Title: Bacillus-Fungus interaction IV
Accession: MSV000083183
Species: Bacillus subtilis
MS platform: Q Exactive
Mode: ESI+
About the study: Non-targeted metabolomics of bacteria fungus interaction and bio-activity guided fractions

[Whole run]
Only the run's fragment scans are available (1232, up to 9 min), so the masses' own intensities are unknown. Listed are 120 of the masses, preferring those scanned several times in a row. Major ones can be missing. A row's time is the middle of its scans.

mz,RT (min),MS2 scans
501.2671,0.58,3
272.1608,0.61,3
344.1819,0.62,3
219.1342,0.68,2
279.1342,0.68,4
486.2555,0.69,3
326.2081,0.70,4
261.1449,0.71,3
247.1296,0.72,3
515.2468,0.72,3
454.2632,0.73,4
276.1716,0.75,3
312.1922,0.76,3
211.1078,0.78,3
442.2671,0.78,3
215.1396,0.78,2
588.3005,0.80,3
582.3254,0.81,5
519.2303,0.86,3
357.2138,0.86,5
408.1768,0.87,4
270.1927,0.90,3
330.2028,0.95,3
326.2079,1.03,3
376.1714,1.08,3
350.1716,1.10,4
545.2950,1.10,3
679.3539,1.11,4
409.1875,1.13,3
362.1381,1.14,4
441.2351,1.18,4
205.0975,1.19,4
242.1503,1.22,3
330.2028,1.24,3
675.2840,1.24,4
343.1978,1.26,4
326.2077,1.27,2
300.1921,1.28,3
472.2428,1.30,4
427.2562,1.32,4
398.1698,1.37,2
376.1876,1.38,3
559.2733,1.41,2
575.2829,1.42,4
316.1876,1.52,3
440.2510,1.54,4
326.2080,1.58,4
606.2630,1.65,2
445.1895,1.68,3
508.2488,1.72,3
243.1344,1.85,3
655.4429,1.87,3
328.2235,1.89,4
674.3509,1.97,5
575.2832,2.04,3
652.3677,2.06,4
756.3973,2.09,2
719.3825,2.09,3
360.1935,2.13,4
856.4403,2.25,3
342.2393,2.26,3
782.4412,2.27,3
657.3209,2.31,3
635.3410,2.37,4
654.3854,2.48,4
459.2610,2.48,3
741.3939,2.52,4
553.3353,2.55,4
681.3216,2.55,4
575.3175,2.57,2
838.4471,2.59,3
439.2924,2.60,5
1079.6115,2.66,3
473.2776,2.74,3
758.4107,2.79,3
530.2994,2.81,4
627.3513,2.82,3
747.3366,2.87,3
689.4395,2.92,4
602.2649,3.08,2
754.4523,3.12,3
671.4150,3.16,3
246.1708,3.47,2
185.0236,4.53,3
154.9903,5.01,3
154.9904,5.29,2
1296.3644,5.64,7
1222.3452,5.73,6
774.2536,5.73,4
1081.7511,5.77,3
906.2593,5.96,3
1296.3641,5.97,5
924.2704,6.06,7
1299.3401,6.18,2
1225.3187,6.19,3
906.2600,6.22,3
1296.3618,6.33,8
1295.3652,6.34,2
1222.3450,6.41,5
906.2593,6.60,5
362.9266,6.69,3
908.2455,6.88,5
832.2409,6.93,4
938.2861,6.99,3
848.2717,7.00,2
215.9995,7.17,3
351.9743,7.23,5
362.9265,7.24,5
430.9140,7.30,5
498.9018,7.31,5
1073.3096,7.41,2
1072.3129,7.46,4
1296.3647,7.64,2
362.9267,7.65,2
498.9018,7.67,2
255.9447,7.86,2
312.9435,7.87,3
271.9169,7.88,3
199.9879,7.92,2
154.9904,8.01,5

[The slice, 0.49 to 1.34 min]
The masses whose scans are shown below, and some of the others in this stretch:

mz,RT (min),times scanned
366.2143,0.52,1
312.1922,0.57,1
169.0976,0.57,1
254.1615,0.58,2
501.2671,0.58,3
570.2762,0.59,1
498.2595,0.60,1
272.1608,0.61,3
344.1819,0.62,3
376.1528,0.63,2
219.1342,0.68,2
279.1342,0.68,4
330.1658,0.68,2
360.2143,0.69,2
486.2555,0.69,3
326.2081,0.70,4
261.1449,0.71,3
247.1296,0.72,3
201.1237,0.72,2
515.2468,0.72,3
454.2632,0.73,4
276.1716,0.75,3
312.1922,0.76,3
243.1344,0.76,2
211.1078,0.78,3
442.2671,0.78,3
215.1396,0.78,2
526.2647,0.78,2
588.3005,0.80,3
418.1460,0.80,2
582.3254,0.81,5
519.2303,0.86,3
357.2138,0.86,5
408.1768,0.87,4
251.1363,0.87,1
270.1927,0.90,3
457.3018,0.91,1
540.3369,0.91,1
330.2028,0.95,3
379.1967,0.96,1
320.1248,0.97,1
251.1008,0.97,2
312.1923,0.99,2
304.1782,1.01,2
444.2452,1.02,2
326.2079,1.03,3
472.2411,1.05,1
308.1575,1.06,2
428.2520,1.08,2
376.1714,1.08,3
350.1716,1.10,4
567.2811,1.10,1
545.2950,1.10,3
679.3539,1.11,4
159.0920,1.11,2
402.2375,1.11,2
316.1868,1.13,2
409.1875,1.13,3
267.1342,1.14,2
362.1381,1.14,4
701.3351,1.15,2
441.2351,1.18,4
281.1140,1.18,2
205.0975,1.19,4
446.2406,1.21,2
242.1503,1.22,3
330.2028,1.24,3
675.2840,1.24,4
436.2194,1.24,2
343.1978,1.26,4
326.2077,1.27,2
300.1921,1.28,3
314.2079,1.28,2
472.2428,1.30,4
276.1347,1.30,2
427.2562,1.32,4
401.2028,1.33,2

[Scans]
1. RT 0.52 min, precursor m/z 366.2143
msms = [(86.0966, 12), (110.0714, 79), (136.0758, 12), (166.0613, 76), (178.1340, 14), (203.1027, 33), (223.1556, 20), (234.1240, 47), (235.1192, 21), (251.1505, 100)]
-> [M+H]+ of C17H27N5O4; a weak lead is CC(C)CC(N)C(=O)NC(Cc1cnc[nH]1)C(=O)N1CCCC1C(=O)O or something close to it.
Chance of each structure for C17H27N5O4 [M+H]+: CC(C)CC(N)C(=O)NC(Cc1cnc[nH]1)C(=O)N1CCCC1C(=O)O, p=39%; CCC(C)C(N)C(=O)NC(Cc1cnc[nH]1)C(=O)N1CCCC1C(=O)O, p=17%; other, p=44%
Peak formulas, by exact mass: m/z 86.0966 C5H12N+; m/z 110.0714 C5H8N3+; m/z 136.0758 C8H10NO+; m/z 166.0613 C7H8N3O2+; m/z 178.1340 C10H16N3+; m/z 203.1027 C8H15N2O4+; m/z 223.1556 C11H19N4O+; m/z 234.1240 C12H16N3O2+; m/z 235.1192 C11H15N4O2+; m/z 251.1505 C12H19N4O2+

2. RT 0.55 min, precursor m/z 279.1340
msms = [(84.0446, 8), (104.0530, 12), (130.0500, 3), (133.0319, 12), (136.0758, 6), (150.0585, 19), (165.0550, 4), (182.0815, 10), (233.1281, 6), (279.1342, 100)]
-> The ion is C14H19N2O4+. A better scan would help confirm this.
Peak formulas, by exact mass: m/z 84.0446 C4H6NO+; m/z 130.0500 C5H8NO3+; m/z 136.0758 C8H10NO+; m/z 165.0550 C9H9O3+; m/z 182.0815 C9H12NO3+; m/z 233.1281 C13H17N2O2+; m/z 279.1342 C14H19N2O4+ precursor

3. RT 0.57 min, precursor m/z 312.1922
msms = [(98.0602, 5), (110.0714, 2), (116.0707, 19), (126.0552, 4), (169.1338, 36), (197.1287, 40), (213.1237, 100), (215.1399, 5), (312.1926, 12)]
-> [M+H]+ of C15H25N3O4; a weak lead is Val-pro-pro, CC(C)C(N)C(=O)N1CCCC1C(=O)N1CCCC1C(=O)O or something close to it. Likely class: Polypeptides.
Peak formulas, by exact mass: m/z 98.0602 C5H8NO+; m/z 116.0707 C5H10NO2+; m/z 169.1338 C9H17N2O+; m/z 197.1287 C10H17N2O2+; m/z 213.1237 C10H17N2O3+; m/z 215.1399 C10H19N2O3+; m/z 312.1926 C15H26N3O4+ precursor

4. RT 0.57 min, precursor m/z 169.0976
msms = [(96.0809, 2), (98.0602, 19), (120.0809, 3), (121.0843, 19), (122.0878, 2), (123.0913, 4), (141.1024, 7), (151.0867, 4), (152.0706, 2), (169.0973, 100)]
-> The ion is C8H13N2O2+.
Peak formulas, by exact mass: m/z 96.0809 C6H10N+; m/z 98.0602 C5H8NO+; m/z 141.1024 C7H13N2O+; m/z 151.0867 C8H11N2O+; m/z 152.0706 C8H10NO2+; m/z 169.0973 C8H13N2O2+ precursor

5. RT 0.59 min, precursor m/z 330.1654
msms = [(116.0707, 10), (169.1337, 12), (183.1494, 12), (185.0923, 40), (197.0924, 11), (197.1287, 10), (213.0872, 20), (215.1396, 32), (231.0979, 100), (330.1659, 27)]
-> Likely formula C14H23N3O6 ([M+H]+, ion C14H24N3O6+).
Peak formulas, by exact mass: m/z 116.0707 C5H10NO2+; m/z 169.1337 C9H17N2O+; m/z 183.1494 C10H19N2O+; m/z 185.0923 C8H13N2O3+; m/z 197.0924 C9H13N2O3+; m/z 197.1287 C10H17N2O2+; m/z 213.0872 C9H13N2O4+; m/z 215.1396 C10H19N2O3+; m/z 231.0979 C9H15N2O5+; m/z 330.1659 C14H24N3O6+ precursor

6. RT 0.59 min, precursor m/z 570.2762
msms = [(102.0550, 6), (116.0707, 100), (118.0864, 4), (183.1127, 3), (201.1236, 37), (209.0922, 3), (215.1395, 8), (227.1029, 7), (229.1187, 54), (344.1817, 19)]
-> Low-mass fragments fit 116.0707 C5H10NO2+, 102.0550 C4H8NO2+.

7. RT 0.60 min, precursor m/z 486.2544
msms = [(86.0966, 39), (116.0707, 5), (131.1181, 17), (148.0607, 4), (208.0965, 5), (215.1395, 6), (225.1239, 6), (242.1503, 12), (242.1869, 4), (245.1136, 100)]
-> Tentative composition C21H36N5O8+.
Peak formulas, by exact mass: m/z 86.0966 C5H12N+; m/z 116.0707 C5H10NO2+; m/z 131.1181 C6H15N2O+; m/z 148.0607 C5H10NO4+; m/z 208.0965 C11H14NO3+; m/z 215.1395 C10H19N2O3+; m/z 225.1239 C11H17N2O3+; m/z 242.1503 C11H20N3O3+; m/z 242.1869 C12H24N3O2+; m/z 245.1136 C10H17N2O5+

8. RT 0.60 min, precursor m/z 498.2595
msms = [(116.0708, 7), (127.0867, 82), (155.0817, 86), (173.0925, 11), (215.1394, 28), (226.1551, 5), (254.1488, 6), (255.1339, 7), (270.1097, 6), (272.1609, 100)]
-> Tentative composition C27H36N3O6+.
Peak formulas, by exact mass: m/z 116.0708 C5H10NO2+; m/z 127.0867 C6H11N2O+; m/z 155.0817 C7H11N2O2+; m/z 173.0925 C7H13N2O3+; m/z 215.1394 C10H19N2O3+; m/z 226.1551 C11H20N3O2+; m/z 255.1339 C12H19N2O4+; m/z 270.1097 C11H16N3O5+; m/z 272.1609 C12H22N3O4+

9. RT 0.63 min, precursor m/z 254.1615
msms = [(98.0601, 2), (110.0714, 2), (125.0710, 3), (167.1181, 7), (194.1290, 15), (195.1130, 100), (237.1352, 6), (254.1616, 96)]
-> [M+H]+ of C11H19N5O2; a weak lead is Verpacamide A, NC(N)=NCCCC1NC(=O)C2CCCN2C1=O or something close to it. Likely class: Carboxylic acids and derivatives.
Peak formulas, by exact mass: m/z 167.1181 C9H15N2O+; m/z 194.1290 C10H16N3O+; m/z 195.1130 C10H15N2O2+; m/z 237.1352 C11H17N4O2+; m/z 254.1616 C11H20N5O2+ precursor

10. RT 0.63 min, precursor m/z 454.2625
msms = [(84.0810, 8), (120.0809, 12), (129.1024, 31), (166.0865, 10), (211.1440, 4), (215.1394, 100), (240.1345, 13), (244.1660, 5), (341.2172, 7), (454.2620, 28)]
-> Low-mass fragments fit 120.0809 C8H10N+, 84.0810 C5H10N+.

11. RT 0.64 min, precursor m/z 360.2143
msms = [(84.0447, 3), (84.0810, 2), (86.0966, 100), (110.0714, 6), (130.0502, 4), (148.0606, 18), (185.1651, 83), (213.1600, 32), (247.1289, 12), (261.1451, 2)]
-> Likely formula C16H29N3O6 ([M+H]+, ion C16H30N3O6+). Likely class: Polypeptides.
Chance of each structure for C16H29N3O6 [M+H]+: Leu-Val-Glu, CC(C)CC(N)C(=O)NC(C(=O)NC(CCC(=O)O)C(=O)O)C(C)C, p=18%; Ile-Val-Glu, CCC(C)C(N)C(=O)NC(C(=O)NC(CCC(=O)O)C(=O)O)C(C)C, p=9%; Val-Leu-Glu, CC(C)CC(NC(=O)C(N)C(C)C)C(=O)NC(CCC(=O)O)C(=O)O, p=4%; other, p=69%
Peak formulas, by exact mass: m/z 86.0966 C5H12N+; m/z 110.0714 C5H8N3+; m/z 148.0606 C5H10NO4+; m/z 185.1651 C10H21N2O+; m/z 213.1600 C11H21N2O2+; m/z 247.1289 C10H19N2O5+

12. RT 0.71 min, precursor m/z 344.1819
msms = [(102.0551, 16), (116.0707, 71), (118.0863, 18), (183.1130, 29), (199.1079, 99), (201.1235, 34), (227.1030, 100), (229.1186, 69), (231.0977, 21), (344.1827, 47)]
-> [M+H]+ of C15H25N3O6; a weak lead is Pro-Glu-Val, CC(C)C(NC(=O)C(CCC(=O)O)NC(=O)C1CCCN1)C(=O)O or something close to it. Likely class: Carboxylic acids and derivatives.
Peak formulas, by exact mass: m/z 102.0551 C4H8NO2+; m/z 116.0707 C5H10NO2+; m/z 118.0863 C5H12NO2+; m/z 183.1130 C9H15N2O2+; m/z 199.1079 C9H15N2O3+; m/z 201.1235 C9H17N2O3+; m/z 227.1030 C10H15N2O4+; m/z 229.1186 C10H17N2O4+; m/z 231.0977 C9H15N2O5+; m/z 344.1827 C15H26N3O6+ precursor

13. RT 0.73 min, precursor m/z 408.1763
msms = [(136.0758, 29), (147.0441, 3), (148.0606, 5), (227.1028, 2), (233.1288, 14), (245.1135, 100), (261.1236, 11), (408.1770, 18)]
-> Likely Tyr-Pro-Glu, NC(Cc1ccc(O)cc1)C(=O)N1CCCC1C(=O)NC(CCC(=O)O)C(=O)O or a close isomer (C19H25N3O7, [M+H]+). Likely class: Polypeptides.
Peak formulas, by exact mass: m/z 136.0758 C8H10NO+; m/z 148.0606 C5H10NO4+; m/z 233.1288 C13H17N2O2+; m/z 245.1135 C10H17N2O5+; m/z 261.1236 C14H17N2O3+; m/z 408.1770 C19H26N3O7+ precursor

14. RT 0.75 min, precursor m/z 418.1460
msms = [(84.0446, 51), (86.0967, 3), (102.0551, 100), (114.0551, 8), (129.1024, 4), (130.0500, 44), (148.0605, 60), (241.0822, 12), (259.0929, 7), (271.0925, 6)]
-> Likely formula C16H23N3O10 ([M+H]+, ion C16H24N3O10+).
Peak formulas, by exact mass: m/z 84.0446 C4H6NO+; m/z 102.0551 C4H8NO2+; m/z 114.0551 C5H8NO2+; m/z 129.1024 C6H13N2O+; m/z 130.0500 C5H8NO3+; m/z 148.0605 C5H10NO4+; m/z 241.0822 C10H13N2O5+; m/z 259.0929 C10H15N2O6+; m/z 271.0925 C11H15N2O6+

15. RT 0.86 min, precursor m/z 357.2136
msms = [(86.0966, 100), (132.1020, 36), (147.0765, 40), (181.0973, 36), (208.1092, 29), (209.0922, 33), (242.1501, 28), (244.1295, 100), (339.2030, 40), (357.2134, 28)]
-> [M+H]+ of C16H28N4O5; a weak lead is Ile-Pro-Gln, CCC(C)C(N)C(=O)N1CCCC1C(=O)NC(CCC(N)=O)C(=O)O or something close to it.
Chance of each structure for C16H28N4O5 [M+H]+: Ile-Pro-Gln, CCC(C)C(N)C(=O)N1CCCC1C(=O)NC(CCC(N)=O)C(=O)O, p=12%; Leu-Pro-Gln, CC(C)CC(N)C(=O)N1CCCC1C(=O)NC(CCC(N)=O)C(=O)O, p=12%; other, p=76%
Peak formulas, by exact mass: m/z 86.0966 C5H12N+; m/z 132.1020 C6H14NO2+; m/z 147.0765 C5H11N2O3+; m/z 181.0973 C9H13N2O2+; m/z 208.1092 C10H14N3O2+; m/z 209.0922 C10H13N2O3+; m/z 242.1501 C11H20N3O3+; m/z 244.1295 C10H18N3O4+; m/z 339.2030 C16H27N4O4+; m/z 357.2134 C16H29N4O5+ precursor

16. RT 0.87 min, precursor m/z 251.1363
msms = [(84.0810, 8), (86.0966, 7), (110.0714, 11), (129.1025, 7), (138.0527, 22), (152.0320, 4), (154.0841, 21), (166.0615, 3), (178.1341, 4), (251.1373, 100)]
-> Likely formula C11H20N2O3 ([M+Na]+, ion C11H20N2NaO3+). Likely class: Carboxylic acids and derivatives.
Chance of each structure for C11H20N2O3 [M+Na]+: Leucylproline, CC(C)CC(N)C(=O)N1CCCC1C(=O)O, p=14%; H-Ile-Pro-OH, CCC(C)C(N)C(=O)N1CCCC1C(=O)O, p=8%; Pro-ile, CCC(C)C(NC(=O)C1CCCN1)C(=O)O, p=6%; other, p=72%
Peak formulas, by exact mass: m/z 84.0810 C5H10N+; m/z 86.0966 C5H12N+; m/z 129.1025 C6H13N2O+; m/z 138.0527 C5H9NNaO2+; m/z 152.0320 C5H7NNaO3+; m/z 154.0841 C6H13NNaO2+; m/z 251.1373 C11H20N2NaO3+ precursor

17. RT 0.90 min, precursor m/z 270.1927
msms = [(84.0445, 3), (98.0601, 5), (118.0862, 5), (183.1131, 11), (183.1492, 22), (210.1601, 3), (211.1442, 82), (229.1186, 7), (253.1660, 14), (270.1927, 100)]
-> [M+H]+ of C12H23N5O2; a weak lead is cyclo(L-Leu-Arg), CC(C)CC1NC(=O)C(CCCNC(=N)N)NC1=O or something close to it. Likely class: Carboxylic acids and derivatives.
Chance of each structure for C12H23N5O2 [M+H]+: cyclo(L-Leu-Arg), CC(C)CC1NC(=O)C(CCCNC(=N)N)NC1=O, p=42%; CCC(C)C1NC(=O)C(CCCNC(=N)N)NC1=O (in silico), p=8%; other, p=50%
Peak formulas, by exact mass: m/z 84.0445 C4H6NO+; m/z 98.0601 C5H8NO+; m/z 118.0862 C5H12NO2+; m/z 183.1131 C9H15N2O2+; m/z 183.1492 C10H19N2O+; m/z 211.1442 C11H19N2O2+; m/z 253.1660 C12H21N4O2+; m/z 270.1927 C12H24N5O2+ precursor

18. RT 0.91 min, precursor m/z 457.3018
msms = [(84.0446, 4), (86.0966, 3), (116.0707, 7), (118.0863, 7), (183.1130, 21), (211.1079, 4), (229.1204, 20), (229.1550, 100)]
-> Comes out with scan 16, and together they fit one molecule, C11H20N2O3, as [M+Na]+ there and [2M+H]+ here. Going by this scan only: The ion at 229.1550 would be the monomer if this is a proton-bound dimer. Low-mass fragments fit 118.0863 C5H12NO2+, 116.0707 C5H10NO2+. Ranked ion formulas (unconfirmed): C22H41N4O6+, score 0.09.

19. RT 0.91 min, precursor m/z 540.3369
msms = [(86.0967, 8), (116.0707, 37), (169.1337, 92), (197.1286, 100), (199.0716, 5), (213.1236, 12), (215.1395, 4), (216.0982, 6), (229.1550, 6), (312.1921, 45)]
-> Low-mass fragments fit 116.0707 C5H10NO2+, 86.0967 C5H12N+.

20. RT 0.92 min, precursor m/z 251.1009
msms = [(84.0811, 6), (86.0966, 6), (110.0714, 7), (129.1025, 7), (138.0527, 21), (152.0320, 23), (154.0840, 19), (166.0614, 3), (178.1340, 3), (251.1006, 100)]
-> Likely formula C10H16N2O4 ([M+Na]+, ion C10H16N2NaO4+). Likely class: Carboxylic acids and derivatives.
Peak formulas, by exact mass: m/z 84.0811 C5H10N+; m/z 86.0966 C5H12N+; m/z 129.1025 C6H13N2O+; m/z 138.0527 C5H9NNaO2+; m/z 152.0320 C5H7NNaO3+; m/z 154.0840 C6H13NNaO2+; m/z 251.1006 C10H16N2NaO4+ precursor

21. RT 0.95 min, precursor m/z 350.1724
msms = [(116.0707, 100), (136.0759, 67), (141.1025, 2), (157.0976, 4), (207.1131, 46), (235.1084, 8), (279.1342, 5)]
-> Likely Ala-Tyr-Pro, CC(N)C(=O)NC(Cc1ccc(O)cc1)C(=O)N1CCCC1C(=O)O or a close isomer (C17H23N3O5, [M+H]+). Likely class: Carboxylic acids and derivatives.
Peak formulas, by exact mass: m/z 116.0707 C5H10NO2+; m/z 136.0759 C8H10NO+; m/z 207.1131 C11H15N2O2+; m/z 235.1084 C12H15N2O3+; m/z 279.1342 C14H19N2O4+

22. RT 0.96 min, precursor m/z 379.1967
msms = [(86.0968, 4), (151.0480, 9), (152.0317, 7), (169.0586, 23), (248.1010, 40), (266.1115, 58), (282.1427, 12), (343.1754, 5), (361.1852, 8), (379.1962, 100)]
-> Likely formula C16H28N4O5 ([M+Na]+, ion C16H28N4NaO5+).
Peak formulas, by exact mass: m/z 86.0968 C5H12N+; m/z 151.0480 C5H8N2NaO2+; m/z 152.0317 C5H7NNaO3+; m/z 169.0586 C5H10N2NaO3+; m/z 248.1010 C10H15N3NaO3+; m/z 266.1115 C10H17N3NaO4+; m/z 282.1427 C11H21N3NaO4+; m/z 361.1852 C16H26N4NaO4+; m/z 379.1962 C16H28N4NaO5+ precursor

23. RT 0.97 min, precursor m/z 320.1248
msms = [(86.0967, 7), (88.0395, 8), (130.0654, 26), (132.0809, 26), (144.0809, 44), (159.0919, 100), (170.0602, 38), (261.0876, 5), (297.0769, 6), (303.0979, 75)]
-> Likely Tryptophyl-Aspartate, NC(Cc1c[nH]c2ccccc12)C(=O)NC(CC(=O)O)C(=O)O or a close isomer (C15H17N3O5, [M+H]+). Likely class: Carboxylic acids and derivatives.
Peak formulas, by exact mass: m/z 86.0967 C5H12N+; m/z 88.0395 C3H6NO2+; m/z 130.0654 C9H8N+; m/z 132.0809 C9H10N+; m/z 144.0809 C10H10N+; m/z 159.0919 C10H11N2+; m/z 170.0602 C11H8NO+; m/z 261.0876 C13H13N2O4+; m/z 303.0979 C15H15N2O5+

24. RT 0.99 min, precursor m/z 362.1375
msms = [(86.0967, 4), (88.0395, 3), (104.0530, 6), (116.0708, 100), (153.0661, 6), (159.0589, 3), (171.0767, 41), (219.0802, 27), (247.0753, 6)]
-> [M+H]+ of C14H23N3O6S; a weak lead is Asp-Met-Pro, CSCCC(NC(=O)C(N)CC(=O)O)C(=O)N1CCCC1C(=O)O or something close to it.
Chance of each structure for C14H23N3O6S [M+H]+: Asp-Met-Pro, CSCCC(NC(=O)C(N)CC(=O)O)C(=O)N1CCCC1C(=O)O, p=41%; Met-Asp-Pro, CSCCC(N)C(=O)NC(CC(=O)O)C(=O)N1CCCC1C(=O)O, p=4%; other, p=55%
Peak formulas, by exact mass: m/z 104.0530 C4H10NS+; m/z 116.0708 C5H10NO2+; m/z 153.0661 C7H9N2O2+; m/z 171.0767 C7H11N2O3+; m/z 219.0802 C8H15N2O3S+; m/z 247.0753 C9H15N2O4S+

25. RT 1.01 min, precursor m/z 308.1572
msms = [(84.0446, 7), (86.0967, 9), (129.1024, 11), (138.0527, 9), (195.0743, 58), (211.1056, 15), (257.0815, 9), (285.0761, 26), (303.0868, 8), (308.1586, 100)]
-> Likely formula C13H23N3O4 ([M+Na]+, ion C13H23N3NaO4+).
Peak formulas, by exact mass: m/z 84.0446 C4H6NO+; m/z 86.0967 C5H12N+; m/z 129.1024 C6H13N2O+; m/z 138.0527 C5H9NNaO2+; m/z 195.0743 C7H12N2NaO3+; m/z 211.1056 C8H16N2NaO3+; m/z 308.1586 C13H23N3NaO4+ precursor

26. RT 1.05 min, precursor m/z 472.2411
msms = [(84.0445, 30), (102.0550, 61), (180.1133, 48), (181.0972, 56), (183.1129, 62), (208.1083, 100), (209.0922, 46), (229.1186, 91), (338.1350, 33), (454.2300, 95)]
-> Likely formula C20H33N5O8 ([M+H]+, ion C20H34N5O8+).
Chance of each structure for C20H33N5O8 [M+H]+: CC(C)C(NC(=O)C(CCC(=O)O)NC(=O)C1CCCN1C(=O)C(N)CCC(N)=O)C(=O)O (in silico), p=13%; CC(C)C(NC(=O)C(CCC(=O)O)NC(=O)C(CCC(N)=O)NC(=O)C1CCCN1)C(=O)O (in silico), p=3%; other, p=84%
Peak formulas, by exact mass: m/z 84.0445 C4H6NO+; m/z 102.0550 C4H8NO2+; m/z 180.1133 C9H14N3O+; m/z 181.0972 C9H13N2O2+; m/z 183.1129 C9H15N2O2+; m/z 208.1083 C10H14N3O2+; m/z 209.0922 C10H13N2O3+; m/z 229.1186 C10H17N2O4+; m/z 338.1350 C15H20N3O6+; m/z 454.2300 C20H32N5O7+

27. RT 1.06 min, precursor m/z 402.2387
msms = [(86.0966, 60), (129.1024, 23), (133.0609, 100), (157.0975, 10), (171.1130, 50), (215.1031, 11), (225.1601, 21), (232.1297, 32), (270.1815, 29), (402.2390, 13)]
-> Ranked ion formulas (unconfirmed): C22H32N3O4+, score 0.88. Top candidate: [M+H]+ of C22H31N3O4. If C22H32N3O4+: assigned ions: 270.1815 C13H24N3O3+, 232.1297 C9H18N3O4+, 225.1601 C12H21N2O2+, 215.1031 C9H15N2O4+, 171.1130 C8H15N2O2+, 157.0975 C7H13N2O2+, 133.0609 C4H9N2O3+, 129.1024 C6H13N2O+, 86.0966 C5H12N+.

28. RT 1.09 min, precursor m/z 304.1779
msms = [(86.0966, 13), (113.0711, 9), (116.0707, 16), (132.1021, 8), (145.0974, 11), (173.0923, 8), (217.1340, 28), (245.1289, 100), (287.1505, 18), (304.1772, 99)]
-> Likely N=C(N)NCCCC1NC(=O)C(Cc2ccccc2)NC1=O or a close isomer (C15H21N5O2, [M+H]+). Likely class: Carboxylic acids and derivatives.
Peak formulas, by exact mass: m/z 86.0966 C5H12N+; m/z 113.0711 C5H9N2O+; m/z 116.0707 C5H10NO2+; m/z 132.1021 C6H14NO2+; m/z 145.0974 C6H13N2O2+; m/z 217.1340 C13H17N2O+; m/z 245.1289 C14H17N2O2+; m/z 287.1505 C15H19N4O2+; m/z 304.1772 C15H22N5O2+ precursor

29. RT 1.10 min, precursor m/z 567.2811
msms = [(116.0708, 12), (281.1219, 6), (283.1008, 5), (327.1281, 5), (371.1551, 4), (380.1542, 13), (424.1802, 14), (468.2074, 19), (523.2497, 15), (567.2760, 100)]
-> Low-mass fragments fit 116.0708 C5H10NO2+.

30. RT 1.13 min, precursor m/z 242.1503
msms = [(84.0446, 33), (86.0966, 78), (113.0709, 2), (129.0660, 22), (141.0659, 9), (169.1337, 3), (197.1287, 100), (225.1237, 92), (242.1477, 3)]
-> [M+H]+ of C11H19N3O3; a weak lead is CC(C)CC1NC(=O)C(CCC(N)=O)NC1=O or something close to it. Likely class: Carboxylic acids and derivatives.
Peak formulas, by exact mass: m/z 84.0446 C4H6NO+; m/z 86.0966 C5H12N+; m/z 129.0660 C5H9N2O2+; m/z 141.0659 C6H9N2O2+; m/z 197.1287 C10H17N2O2+; m/z 225.1237 C11H17N2O3+; m/z 242.1477 C11H20N3O3+ precursor

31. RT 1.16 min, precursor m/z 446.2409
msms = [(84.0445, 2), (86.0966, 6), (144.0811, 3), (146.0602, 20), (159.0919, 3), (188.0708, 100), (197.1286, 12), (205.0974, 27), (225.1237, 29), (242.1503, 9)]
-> Likely formula C22H31N5O5 ([M+H]+, ion C22H32N5O5+).
Chance of each structure for C22H31N5O5 [M+H]+: CC(C)CC(NC(=O)C(N)CCC(N)=O)C(=O)NC(Cc1c[nH]c2ccccc12)C(=O)O, p=25%; CCC(C)C(NC(=O)C(N)CCC(N)=O)C(=O)NC(Cc1c[nH]c2ccccc12)C(=O)O, p=6%; CC(C)CC(N)C(=O)NC(CCC(N)=O)C(=O)NC(Cc1c[nH]c2ccccc12)C(=O)O, p=5%; other, p=64%
Peak formulas, by exact mass: m/z 86.0966 C5H12N+; m/z 146.0602 C9H8NO+; m/z 188.0708 C11H10NO2+; m/z 197.1286 C10H17N2O2+; m/z 205.0974 C11H13N2O2+; m/z 225.1237 C11H17N2O3+; m/z 242.1503 C11H20N3O3+

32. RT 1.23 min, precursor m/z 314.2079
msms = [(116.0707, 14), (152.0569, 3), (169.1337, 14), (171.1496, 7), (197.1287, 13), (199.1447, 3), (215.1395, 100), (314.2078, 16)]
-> Likely Val-Pro-Val, CC(C)C(N)C(=O)N1CCCC1C(=O)NC(C(=O)O)C(C)C or a close isomer (C15H27N3O4, [M+H]+).
Peak formulas, by exact mass: m/z 116.0707 C5H10NO2+; m/z 169.1337 C9H17N2O+; m/z 171.1496 C9H19N2O+; m/z 197.1287 C10H17N2O2+; m/z 215.1395 C10H19N2O3+; m/z 314.2078 C15H28N3O4+ precursor

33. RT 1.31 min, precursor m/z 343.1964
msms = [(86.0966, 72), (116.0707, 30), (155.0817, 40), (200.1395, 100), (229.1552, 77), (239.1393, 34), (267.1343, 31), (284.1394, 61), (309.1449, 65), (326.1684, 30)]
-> Ranked ion formulas (unconfirmed): C15H27N4O5+, score 0.71. Top candidate: [M+H]+ of C15H26N4O5. If C15H27N4O5+: peaks explained: 267.1343 C13H19N2O4+, 239.1393 C12H19N2O3+, 229.1552 C11H21N2O3+, 200.1395 C9H18N3O2+, 155.0817 C7H11N2O2+, 116.0707 C5H10NO2+, 86.0966 C5H12N+.

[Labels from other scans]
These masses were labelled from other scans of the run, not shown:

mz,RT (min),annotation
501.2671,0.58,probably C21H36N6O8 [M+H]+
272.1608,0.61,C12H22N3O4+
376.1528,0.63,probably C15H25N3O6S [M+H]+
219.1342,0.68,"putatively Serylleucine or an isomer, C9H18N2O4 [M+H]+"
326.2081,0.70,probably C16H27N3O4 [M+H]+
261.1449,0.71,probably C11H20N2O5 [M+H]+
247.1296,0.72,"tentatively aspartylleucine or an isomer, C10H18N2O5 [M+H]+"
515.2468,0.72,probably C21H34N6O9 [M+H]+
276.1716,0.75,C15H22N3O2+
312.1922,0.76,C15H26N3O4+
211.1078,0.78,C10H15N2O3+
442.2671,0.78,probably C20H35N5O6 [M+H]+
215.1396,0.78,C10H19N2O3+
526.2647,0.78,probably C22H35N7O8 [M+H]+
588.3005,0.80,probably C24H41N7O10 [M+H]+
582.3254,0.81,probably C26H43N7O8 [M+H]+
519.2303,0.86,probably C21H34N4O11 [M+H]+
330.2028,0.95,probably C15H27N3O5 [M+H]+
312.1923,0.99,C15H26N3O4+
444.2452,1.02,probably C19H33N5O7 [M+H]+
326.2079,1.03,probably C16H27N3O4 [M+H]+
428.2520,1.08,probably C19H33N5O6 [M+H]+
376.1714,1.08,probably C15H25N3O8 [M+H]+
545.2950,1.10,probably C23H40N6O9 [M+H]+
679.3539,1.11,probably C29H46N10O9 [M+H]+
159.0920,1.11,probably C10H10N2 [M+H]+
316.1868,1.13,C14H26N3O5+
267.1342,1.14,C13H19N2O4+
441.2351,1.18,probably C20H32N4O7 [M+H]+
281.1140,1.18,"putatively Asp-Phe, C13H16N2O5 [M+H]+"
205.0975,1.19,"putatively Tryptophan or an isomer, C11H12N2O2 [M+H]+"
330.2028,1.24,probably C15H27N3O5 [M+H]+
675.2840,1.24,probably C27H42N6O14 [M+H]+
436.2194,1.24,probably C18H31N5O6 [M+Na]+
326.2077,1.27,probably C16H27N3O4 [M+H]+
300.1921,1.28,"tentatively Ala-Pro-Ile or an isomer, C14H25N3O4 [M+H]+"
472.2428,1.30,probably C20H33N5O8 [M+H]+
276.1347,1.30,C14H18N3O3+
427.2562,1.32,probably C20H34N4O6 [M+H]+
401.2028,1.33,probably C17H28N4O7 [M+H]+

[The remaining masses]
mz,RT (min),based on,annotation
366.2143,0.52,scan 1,"tentatively CC(C)CC(N)C(=O)NC(Cc1cnc[nH]1)C(=O)N1CCCC1C(=O)O or an isomer, C17H27N5O4 [M+H]+"
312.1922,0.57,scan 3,"tentatively Val-pro-pro or an isomer, C15H25N3O4 [M+H]+"
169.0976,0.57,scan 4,C8H13N2O2+
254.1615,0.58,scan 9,"tentatively Verpacamide A or an isomer, C11H19N5O2 [M+H]+"
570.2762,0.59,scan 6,unknown
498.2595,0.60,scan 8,tentatively C27H36N3O6+
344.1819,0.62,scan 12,"tentatively Pro-Glu-Val or an isomer, C15H25N3O6 [M+H]+"
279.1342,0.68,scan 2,probably C14H19N2O4+
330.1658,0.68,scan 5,probably C14H23N3O6 [M+H]+
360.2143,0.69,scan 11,probably C16H29N3O6 [M+H]+
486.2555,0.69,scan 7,tentatively C21H36N5O8+
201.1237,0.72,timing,probably [M+H-H2O]+ of the molecule that gives 219.1342 (putatively Serylleucine or an isomer)
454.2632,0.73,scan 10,unknown
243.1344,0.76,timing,probably [M+H-H2O]+ of the molecule that gives 261.1449 (C11H20N2O5)
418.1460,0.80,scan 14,probably C16H23N3O10 [M+H]+
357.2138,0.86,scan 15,"tentatively Ile-Pro-Gln or an isomer, C16H28N4O5 [M+H]+"
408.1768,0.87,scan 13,"likely Tyr-Pro-Glu or an isomer, C19H25N3O7 [M+H]+"
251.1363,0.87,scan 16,probably C11H20N2O3 [M+Na]+
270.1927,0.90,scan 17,"tentatively cyclo(L-Leu-Arg) or an isomer, C12H23N5O2 [M+H]+"
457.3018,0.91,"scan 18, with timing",probably [2M+H]+ of the molecule that gives 251.1363 (C11H20N2O3)
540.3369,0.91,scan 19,unknown
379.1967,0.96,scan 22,probably C16H28N4O5 [M+Na]+
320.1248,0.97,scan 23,"likely Tryptophyl-Aspartate or an isomer, C15H17N3O5 [M+H]+"
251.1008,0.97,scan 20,probably C10H16N2O4 [M+Na]+
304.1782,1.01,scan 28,"likely N=C(N)NCCCC1NC(=O)C(Cc2ccccc2)NC1=O or an isomer, C15H21N5O2 [M+H]+"
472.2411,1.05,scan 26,probably C20H33N5O8 [M+H]+
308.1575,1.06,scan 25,probably C13H23N3O4 [M+Na]+
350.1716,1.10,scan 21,"likely Ala-Tyr-Pro or an isomer, C17H23N3O5 [M+H]+"
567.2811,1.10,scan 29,unknown
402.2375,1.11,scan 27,unknown
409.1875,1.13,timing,probably [2M+H]+ of the molecule that gives 205.0975 (putatively Tryptophan or an isomer)
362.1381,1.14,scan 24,"tentatively Asp-Met-Pro or an isomer, C14H23N3O6S [M+H]+"
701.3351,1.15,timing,probably [M+Na]+ of the molecule that gives 679.3539 (C29H46N10O9)
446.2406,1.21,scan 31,probably C22H31N5O5 [M+H]+
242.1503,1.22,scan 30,"tentatively CC(C)CC1NC(=O)C(CCC(N)=O)NC1=O or an isomer, C11H19N3O3 [M+H]+"
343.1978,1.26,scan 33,unknown
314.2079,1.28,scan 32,"likely Val-Pro-Val or an isomer, C15H27N3O4 [M+H]+"

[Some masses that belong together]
- At 0.68 min, 2 masses probably come from one molecule, putatively Serylleucine or an isomer (C9H18N2O4): 219.1342 [M+H]+ and 201.1237 [M+H-H2O]+.
- At 0.71 min, 2 masses probably come from one molecule, C11H20N2O5: 261.1449 [M+H]+ and 243.1344 [M+H-H2O]+.
- At 0.87 min, 2 masses probably come from one molecule, C11H20N2O3: 251.1363 [M+Na]+ and 457.3018 [2M+H]+.
- At 1.11 min, 2 masses probably come from one molecule, C29H46N10O9: 679.3539 [M+H]+ and 701.3351 [M+Na]+.
- At 1.19 min, 2 masses probably come from one molecule, putatively Tryptophan or an isomer (C11H12N2O2): 205.0975 [M+H]+ and 409.1875 [2M+H]+.